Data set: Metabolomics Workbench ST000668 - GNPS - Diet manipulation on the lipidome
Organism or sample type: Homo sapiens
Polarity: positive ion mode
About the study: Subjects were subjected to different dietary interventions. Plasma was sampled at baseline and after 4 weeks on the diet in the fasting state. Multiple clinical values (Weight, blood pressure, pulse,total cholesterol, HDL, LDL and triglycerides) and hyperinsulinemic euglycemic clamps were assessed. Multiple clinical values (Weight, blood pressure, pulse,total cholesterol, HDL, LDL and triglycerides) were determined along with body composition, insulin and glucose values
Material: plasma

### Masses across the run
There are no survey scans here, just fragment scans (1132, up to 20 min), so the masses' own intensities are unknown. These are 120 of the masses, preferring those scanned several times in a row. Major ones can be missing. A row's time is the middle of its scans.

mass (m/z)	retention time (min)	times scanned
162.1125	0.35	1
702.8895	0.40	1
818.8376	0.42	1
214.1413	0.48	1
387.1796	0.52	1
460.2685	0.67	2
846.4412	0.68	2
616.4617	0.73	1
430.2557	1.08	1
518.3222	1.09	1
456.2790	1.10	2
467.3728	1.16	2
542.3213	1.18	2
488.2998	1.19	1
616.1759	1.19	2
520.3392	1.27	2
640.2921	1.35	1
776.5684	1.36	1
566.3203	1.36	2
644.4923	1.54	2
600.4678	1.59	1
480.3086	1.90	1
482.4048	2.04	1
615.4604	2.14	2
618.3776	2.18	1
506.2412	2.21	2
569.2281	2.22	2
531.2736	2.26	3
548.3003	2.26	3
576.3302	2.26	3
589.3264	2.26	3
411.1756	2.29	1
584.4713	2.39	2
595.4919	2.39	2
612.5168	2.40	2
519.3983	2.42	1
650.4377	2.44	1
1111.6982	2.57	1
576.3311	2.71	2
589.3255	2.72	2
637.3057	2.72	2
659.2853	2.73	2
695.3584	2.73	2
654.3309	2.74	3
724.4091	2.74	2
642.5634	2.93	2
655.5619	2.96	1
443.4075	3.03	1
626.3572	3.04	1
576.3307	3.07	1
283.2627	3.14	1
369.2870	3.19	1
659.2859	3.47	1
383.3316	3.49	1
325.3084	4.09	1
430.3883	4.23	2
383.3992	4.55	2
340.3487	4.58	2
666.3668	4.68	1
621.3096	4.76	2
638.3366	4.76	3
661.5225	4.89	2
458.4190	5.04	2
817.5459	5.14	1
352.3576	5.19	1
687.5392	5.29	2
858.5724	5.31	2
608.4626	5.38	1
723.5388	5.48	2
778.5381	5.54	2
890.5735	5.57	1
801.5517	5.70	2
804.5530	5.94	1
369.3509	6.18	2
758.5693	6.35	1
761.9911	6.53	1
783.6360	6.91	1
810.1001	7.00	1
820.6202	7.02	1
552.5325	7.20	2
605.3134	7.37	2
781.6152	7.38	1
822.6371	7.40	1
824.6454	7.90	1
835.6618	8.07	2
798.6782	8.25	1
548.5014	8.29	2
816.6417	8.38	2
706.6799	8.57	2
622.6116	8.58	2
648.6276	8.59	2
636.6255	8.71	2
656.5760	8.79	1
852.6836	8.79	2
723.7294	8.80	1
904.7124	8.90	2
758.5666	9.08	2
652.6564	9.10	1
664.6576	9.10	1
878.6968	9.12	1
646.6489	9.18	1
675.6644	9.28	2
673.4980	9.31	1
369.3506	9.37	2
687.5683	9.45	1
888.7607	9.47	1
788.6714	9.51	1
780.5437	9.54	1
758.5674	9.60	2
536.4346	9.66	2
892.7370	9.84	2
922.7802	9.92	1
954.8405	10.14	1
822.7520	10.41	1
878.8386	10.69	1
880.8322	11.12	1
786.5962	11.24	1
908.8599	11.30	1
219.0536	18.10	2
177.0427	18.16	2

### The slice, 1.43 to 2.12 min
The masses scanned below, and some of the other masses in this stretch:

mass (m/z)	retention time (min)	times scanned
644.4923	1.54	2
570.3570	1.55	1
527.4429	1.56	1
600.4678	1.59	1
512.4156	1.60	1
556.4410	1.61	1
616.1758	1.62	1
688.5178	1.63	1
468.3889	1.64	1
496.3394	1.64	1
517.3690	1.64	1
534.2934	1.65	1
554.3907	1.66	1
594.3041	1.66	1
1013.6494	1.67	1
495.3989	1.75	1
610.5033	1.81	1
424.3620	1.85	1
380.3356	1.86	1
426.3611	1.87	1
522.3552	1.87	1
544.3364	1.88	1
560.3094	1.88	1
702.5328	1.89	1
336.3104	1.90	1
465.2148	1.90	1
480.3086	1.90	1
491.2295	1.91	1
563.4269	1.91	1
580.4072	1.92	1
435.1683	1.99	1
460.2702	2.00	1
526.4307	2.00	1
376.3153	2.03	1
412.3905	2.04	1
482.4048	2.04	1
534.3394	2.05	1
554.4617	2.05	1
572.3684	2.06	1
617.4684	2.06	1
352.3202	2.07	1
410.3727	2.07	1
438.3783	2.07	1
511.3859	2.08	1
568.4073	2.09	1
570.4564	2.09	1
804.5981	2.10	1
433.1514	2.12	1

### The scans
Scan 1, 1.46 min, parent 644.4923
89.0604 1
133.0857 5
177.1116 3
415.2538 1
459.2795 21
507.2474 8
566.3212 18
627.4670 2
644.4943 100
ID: Ion C32H70NO11+, likely [M+NH4]+ of C32H66O11; structure open. Likely class: Organooxygen compounds.
Structure candidates for C32H66O11 [M+NH4]+, most likely first:
  CCCCCCCCCCCCOCCOCCOCCOCCOCCOCCOCCOCCOCCOCCO 35%
  CCCCCCCCCCC(C)OCCOCCOCCOCCOCCOCCOCCOCCOCCOCCO (in silico) 3%
  none of these 62%
Assigned peaks:
  89.0604 = C4H9O2+
  133.0857 = C6H13O3+
  177.1116 = C8H17O4+
  415.2538 = C18H39O10+
  459.2795 = C20H43O11+
  627.4670 = C32H67O11+
  644.4943 = C32H70NO11+ precursor

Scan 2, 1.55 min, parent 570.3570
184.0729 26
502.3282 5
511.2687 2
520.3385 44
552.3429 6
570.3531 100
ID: Level 3: LPC 22:5 | C30H52NO7P | [M+H]+. Double-bond position and branching are not determined.
Assigned peaks:
  184.0729 = C5H15NO4P+
  502.3282 = C26H49NO6P+
  520.3385 = C26H51NO7P+
  552.3429 = C30H51NO6P+
  570.3531 = C30H53NO7P+ precursor

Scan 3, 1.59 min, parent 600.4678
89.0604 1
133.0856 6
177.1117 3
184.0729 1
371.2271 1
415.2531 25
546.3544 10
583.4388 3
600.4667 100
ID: Tentatively Polidocanol, CCCCCCCCCCCCOCCOCCOCCOCCOCCOCCOCCOCCOCCO or a related isomer (C30H62O10, [M+NH4]+). Likely class: Organooxygen compounds.
Assigned peaks:
  89.0604 = C4H9O2+
  133.0856 = C6H13O3+
  177.1117 = C8H17O4+
  371.2271 = C16H35O9+
  415.2531 = C18H39O10+
  583.4388 = C30H63O10+
  600.4667 = C30H66NO10+ precursor

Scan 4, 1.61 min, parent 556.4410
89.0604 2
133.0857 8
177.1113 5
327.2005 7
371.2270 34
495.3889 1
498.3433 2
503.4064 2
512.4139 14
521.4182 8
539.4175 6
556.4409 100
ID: Tentatively Octaethylene glycol monododecyl ether, CCCCCCCCCCCCOCCOCCOCCOCCOCCOCCOCCOCCO or a related isomer (C28H58O9, [M+NH4]+). Likely class: Organooxygen compounds.
Assigned peaks:
  89.0604 = C4H9O2+
  133.0857 = C6H13O3+
  177.1113 = C8H17O4+
  327.2005 = C14H31O8+
  371.2270 = C16H35O9+
  495.3889 = C26H55O8+
  539.4175 = C28H59O9+
  556.4409 = C28H62NO9+ precursor

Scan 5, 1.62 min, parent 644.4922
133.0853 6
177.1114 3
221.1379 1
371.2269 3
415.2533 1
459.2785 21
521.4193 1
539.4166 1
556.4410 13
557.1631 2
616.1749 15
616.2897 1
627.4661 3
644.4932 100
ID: Ion C32H70NO11+, likely [M+NH4]+ of C32H66O11; structure open.
Structure candidates for C32H66O11 [M+NH4]+, most likely first:
  CCCCCCCCCCCCOCCOCCOCCOCCOCCOCCOCCOCCOCCOCCO 45%
  none of these 55%
Assigned peaks:
  133.0853 = C6H13O3+
  177.1114 = C8H17O4+
  221.1379 = C10H21O5+
  371.2269 = C16H35O9+
  415.2533 = C18H39O10+
  459.2785 = C20H43O11+
  539.4166 = C28H59O9+
  627.4661 = C32H67O11+
  644.4932 = C32H70NO11+ precursor

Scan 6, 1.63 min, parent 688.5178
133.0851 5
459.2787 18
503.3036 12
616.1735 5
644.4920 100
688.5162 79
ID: Ion formula probably C34H74NO12+. This scan alone may not settle the call.

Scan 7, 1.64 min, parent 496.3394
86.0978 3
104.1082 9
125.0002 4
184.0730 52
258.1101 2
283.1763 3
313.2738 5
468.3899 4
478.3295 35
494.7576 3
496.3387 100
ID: lysophosphatidylcholine; LPC 16:0; C24H50NO7P; [M+H]+.
Assigned peaks:
  125.0002 = C2H6O4P+
  184.0730 = C5H15NO4P+
  258.1101 = C8H21NO6P+
  313.2738 = C19H37O3+
  478.3295 = C24H49NO6P+
  496.3387 = C24H51NO7P+ precursor

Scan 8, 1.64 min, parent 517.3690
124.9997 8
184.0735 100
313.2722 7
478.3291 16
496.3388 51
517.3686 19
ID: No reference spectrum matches. Tentative formulas, best first: C26H54NaO8+ 0.25.

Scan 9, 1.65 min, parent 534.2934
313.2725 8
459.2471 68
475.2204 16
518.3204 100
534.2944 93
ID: Comes out with scan 7, and the two masses fit one molecule, C24H50NO7P, as [M+H]+ there and [M+K]+ here. The ion is then C24H50KNO7P+.

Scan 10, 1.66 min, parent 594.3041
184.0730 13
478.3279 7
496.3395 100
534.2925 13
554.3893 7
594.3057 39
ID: Ion formula probably C29H49NNaO8S+.
Assigned peaks:
  496.3395 = C29H47NNaO4+
  594.3057 = C29H49NNaO8S+ precursor

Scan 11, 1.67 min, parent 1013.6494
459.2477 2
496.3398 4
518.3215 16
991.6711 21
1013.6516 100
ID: Comes out with scan 7, and together they fit one molecule, C24H50NO7P, as [M+H]+ there and [2M+Na]+ here. So this ion is probably C48H100N2NaO14P2+.

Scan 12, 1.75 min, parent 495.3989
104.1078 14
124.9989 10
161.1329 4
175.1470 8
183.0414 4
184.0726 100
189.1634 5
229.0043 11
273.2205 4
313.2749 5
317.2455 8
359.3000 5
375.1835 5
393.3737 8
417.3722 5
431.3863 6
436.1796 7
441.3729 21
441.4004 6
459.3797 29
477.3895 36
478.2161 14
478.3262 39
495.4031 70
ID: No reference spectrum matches. No formula scored well. Precursor loses H2O to 477.3895, 2 H2O to 459.3797. Small ions: 104.1078 C5H14NO+.

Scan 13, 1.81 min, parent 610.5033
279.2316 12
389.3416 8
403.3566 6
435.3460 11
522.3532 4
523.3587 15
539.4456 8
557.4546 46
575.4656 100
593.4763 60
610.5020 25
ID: Ion C36H68NO6+, likely [M+NH4]+ of C36H64O6; structure open.
Assigned peaks:
  279.2316 = C18H31O2+
  389.3416 = C26H45O2+
  403.3566 = C27H47O2+
  435.3460 = C27H47O4+
  539.4456 = C36H59O3+
  557.4546 = C36H61O4+
  575.4656 = C36H63O5+
  593.4763 = C36H65O6+
  610.5020 = C36H68NO6+ precursor

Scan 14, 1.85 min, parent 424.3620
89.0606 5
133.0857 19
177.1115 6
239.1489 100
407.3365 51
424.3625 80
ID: Likely Laureth-5, CCCCCCCCCCCCOCCOCCOCCOCCOCCO or a close isomer (C22H46O6, [M+NH4]+). Likely class: Organooxygen compounds.
Assigned peaks:
  239.1489 = C10H23O6+
  407.3365 = C22H47O6+
  424.3625 = C22H50NO6+ precursor

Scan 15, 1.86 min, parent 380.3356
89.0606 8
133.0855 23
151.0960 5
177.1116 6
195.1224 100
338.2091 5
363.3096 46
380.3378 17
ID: Likely 3,6,9,12-Tetraoxatetracosan-1-ol, CCCCCCCCCCCCOCCOCCOCCOCCO or a close isomer (C20H42O5, [M+NH4]+). Likely class: Organooxygen compounds.
Assigned peaks:
  151.0960 = C6H15O4+
  195.1224 = C8H19O5+
  363.3096 = C20H43O5+
  380.3378 = C20H46NO5+ precursor

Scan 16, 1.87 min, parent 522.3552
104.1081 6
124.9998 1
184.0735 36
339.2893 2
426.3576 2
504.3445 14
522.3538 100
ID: LPC 18:1, C26H52NO7P, [M+H]+; lysophosphatidylcholine by its class-specific fragments. The chain is known only by its carbons and double bonds.
Assigned peaks:
  124.9998 = C2H6O4P+
  184.0735 = C5H15NO4P+
  339.2893 = C21H39O3+
  426.3576 = C25H48NO4+
  504.3445 = C26H51NO6P+
  522.3538 = C26H53NO7P+ precursor

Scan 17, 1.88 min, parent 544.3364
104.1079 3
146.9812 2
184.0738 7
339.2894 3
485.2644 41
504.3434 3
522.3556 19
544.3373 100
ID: Appears at about the same time as scan 16, and together they fit one molecule, C26H52NO7P, as [M+H]+ there and [M+Na]+ here. That would make the ion C26H52NNaO7P+.
Assigned peaks:
  104.1079 = C5H14NO+
  146.9812 = C2H5NaO4P+
  339.2894 = C21H39O3+
  485.2644 = C23H43NaO7P+
  544.3373 = C26H52NNaO7P+ precursor

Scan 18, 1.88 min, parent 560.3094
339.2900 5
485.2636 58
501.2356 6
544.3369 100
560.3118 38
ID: Comes out with scan 16, and together they fit one molecule, C26H52NO7P, as [M+H]+ there and [M+K]+ here. So this ion is probably C26H52KNO7P+.

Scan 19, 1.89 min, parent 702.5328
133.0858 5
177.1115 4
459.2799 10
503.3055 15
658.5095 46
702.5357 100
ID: Ion formula probably C35H76NO12+. The call may need more than this one scan.

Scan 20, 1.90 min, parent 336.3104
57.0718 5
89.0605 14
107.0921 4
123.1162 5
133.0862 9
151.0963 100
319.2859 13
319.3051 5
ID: Tentatively Triethylene Glycol Monododecyl Ether, CCCCCCCCCCCCOCCOCCOCCO or a related isomer (C18H38O4, [M+NH4]+). Likely class: Organooxygen compounds.
Assigned peaks:
  123.1162 = C9H15+
  151.0963 = C6H15O4+
  319.2859 = C18H39O4+

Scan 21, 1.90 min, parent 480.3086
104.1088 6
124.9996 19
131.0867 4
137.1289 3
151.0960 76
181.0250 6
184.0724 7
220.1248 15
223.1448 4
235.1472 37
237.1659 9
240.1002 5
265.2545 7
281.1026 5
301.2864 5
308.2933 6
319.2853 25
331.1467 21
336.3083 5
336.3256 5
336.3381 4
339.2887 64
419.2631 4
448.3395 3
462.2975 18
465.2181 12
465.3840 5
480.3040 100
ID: Ion formula probably C23H47NO7P+. Likely class: Glycerophospholipids.
Assigned peaks:
  124.9996 = C2H6O4P+
  151.0960 = C6H15O4+
  181.0250 = C5H10O5P+
  184.0724 = C5H15NO4P+
  223.1448 = C10H24O3P+
  308.2933 = C20H38NO+
  319.2853 = C18H39O4+
  336.3256 = C22H42NO+
  339.2887 = C21H39O3+
  462.2975 = C23H45NO6P+
  480.3040 = C23H47NO7P+ precursor

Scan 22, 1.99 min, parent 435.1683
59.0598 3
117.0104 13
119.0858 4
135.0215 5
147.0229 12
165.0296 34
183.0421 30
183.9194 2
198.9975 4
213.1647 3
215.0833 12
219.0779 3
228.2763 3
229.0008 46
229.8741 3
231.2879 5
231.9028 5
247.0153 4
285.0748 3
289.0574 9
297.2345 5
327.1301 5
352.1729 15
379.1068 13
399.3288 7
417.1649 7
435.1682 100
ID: Ion C19H33O7P2+, likely [M+H]+ of C19H32O7P2; structure open.

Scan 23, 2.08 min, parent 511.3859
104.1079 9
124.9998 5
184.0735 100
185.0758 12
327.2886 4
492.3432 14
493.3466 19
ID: Ion C25H56N2O6P+, likely [M+NH4]+ of C25H52NO6P; structure open. Likely class: Glycerophospholipids.
Assigned peaks:
  104.1079 = C5H14NO+
  124.9998 = C2H6O4P+
  184.0735 = C5H15NO4P+
  327.2886 = C20H39O3+

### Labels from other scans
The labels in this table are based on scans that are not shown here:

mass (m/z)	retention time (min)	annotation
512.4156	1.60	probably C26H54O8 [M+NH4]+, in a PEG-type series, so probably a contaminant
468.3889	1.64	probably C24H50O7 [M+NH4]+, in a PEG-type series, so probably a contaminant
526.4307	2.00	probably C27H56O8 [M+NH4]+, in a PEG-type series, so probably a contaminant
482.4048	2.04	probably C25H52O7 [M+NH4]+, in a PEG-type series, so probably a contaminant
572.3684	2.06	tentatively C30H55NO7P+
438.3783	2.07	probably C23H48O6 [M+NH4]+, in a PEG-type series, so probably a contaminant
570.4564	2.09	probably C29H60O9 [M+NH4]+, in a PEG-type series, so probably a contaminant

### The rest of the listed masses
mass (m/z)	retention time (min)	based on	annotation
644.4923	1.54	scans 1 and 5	probably C32H66O11 [M+NH4]+, in a PEG-type series, so probably a contaminant
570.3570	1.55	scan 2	LPC 22:5, C30H52NO7P [M+H]+
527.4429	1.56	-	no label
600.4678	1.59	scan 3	tentatively Polidocanol or an isomer, C30H62O10 [M+NH4]+, usually a lab contaminant
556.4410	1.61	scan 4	tentatively Octaethylene glycol monododecyl ether or an isomer, C28H58O9 [M+NH4]+, usually a lab contaminant
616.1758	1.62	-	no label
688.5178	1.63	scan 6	tentatively C34H74NO12+, in a PEG-type series, so probably a contaminant
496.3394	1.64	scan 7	LPC 16:0, C24H50NO7P [M+H]+
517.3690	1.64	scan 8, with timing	probably [M+Na]+ of the molecule that gives 512.4156 (C26H54O8), in a PEG-type series, so probably a contaminant
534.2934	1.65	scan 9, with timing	probably [M+K]+ of the molecule that gives 496.3394 (LPC 16:0)
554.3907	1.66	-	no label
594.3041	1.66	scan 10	tentatively C29H49NNaO8S+
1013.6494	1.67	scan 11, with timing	probably [2M+Na]+ of the molecule that gives 496.3394 (LPC 16:0)
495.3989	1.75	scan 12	no label
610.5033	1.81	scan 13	probably C36H64O6 [M+NH4]+
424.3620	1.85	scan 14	likely Laureth-5 or an isomer, C22H46O6 [M+NH4]+, usually a lab contaminant
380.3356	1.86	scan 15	likely 3,6,9,12-Tetraoxatetracosan-1-ol or an isomer, C20H42O5 [M+NH4]+, usually a lab contaminant
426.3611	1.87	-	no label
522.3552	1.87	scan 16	LPC 18:1, C26H52NO7P [M+H]+
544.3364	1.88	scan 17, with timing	probably [M+Na]+ of the molecule that gives 522.3552 (LPC 18:1)
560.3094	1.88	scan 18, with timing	probably [M+K]+ of the molecule that gives 522.3552 (LPC 18:1)
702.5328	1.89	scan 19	tentatively C35H76NO12+
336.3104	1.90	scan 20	tentatively Triethylene Glycol Monododecyl Ether or an isomer, C18H38O4 [M+NH4]+, usually a lab contaminant
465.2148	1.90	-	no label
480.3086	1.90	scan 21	tentatively C23H47NO7P+
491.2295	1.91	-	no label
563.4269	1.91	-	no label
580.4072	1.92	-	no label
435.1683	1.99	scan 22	probably C19H32O7P2 [M+H]+
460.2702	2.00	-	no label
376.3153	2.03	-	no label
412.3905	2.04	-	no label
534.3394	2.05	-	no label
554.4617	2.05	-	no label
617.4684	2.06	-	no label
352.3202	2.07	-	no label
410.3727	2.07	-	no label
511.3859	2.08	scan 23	probably C25H52NO6P [M+NH4]+
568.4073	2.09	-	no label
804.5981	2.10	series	likely a PEG-type polymer or detergent, one of a series with steps of C2H4O
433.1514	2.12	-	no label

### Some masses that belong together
- At 1.60 min, 2 masses probably come from one molecule, C26H54O8, in a PEG-type series, so probably a contaminant: 512.4156 [M+NH4]+ and 517.3690 [M+Na]+.
- At 1.64 min, 3 masses probably come from one molecule, LPC 16:0 (C24H50NO7P): 496.3394 [M+H]+, 534.2934 [M+K]+ and 1013.6494 [2M+Na]+.
- At 1.87 min, 3 masses probably come from one molecule, LPC 18:1 (C26H52NO7P): 522.3552 [M+H]+, 544.3364 [M+Na]+ and 560.3094 [M+K]+.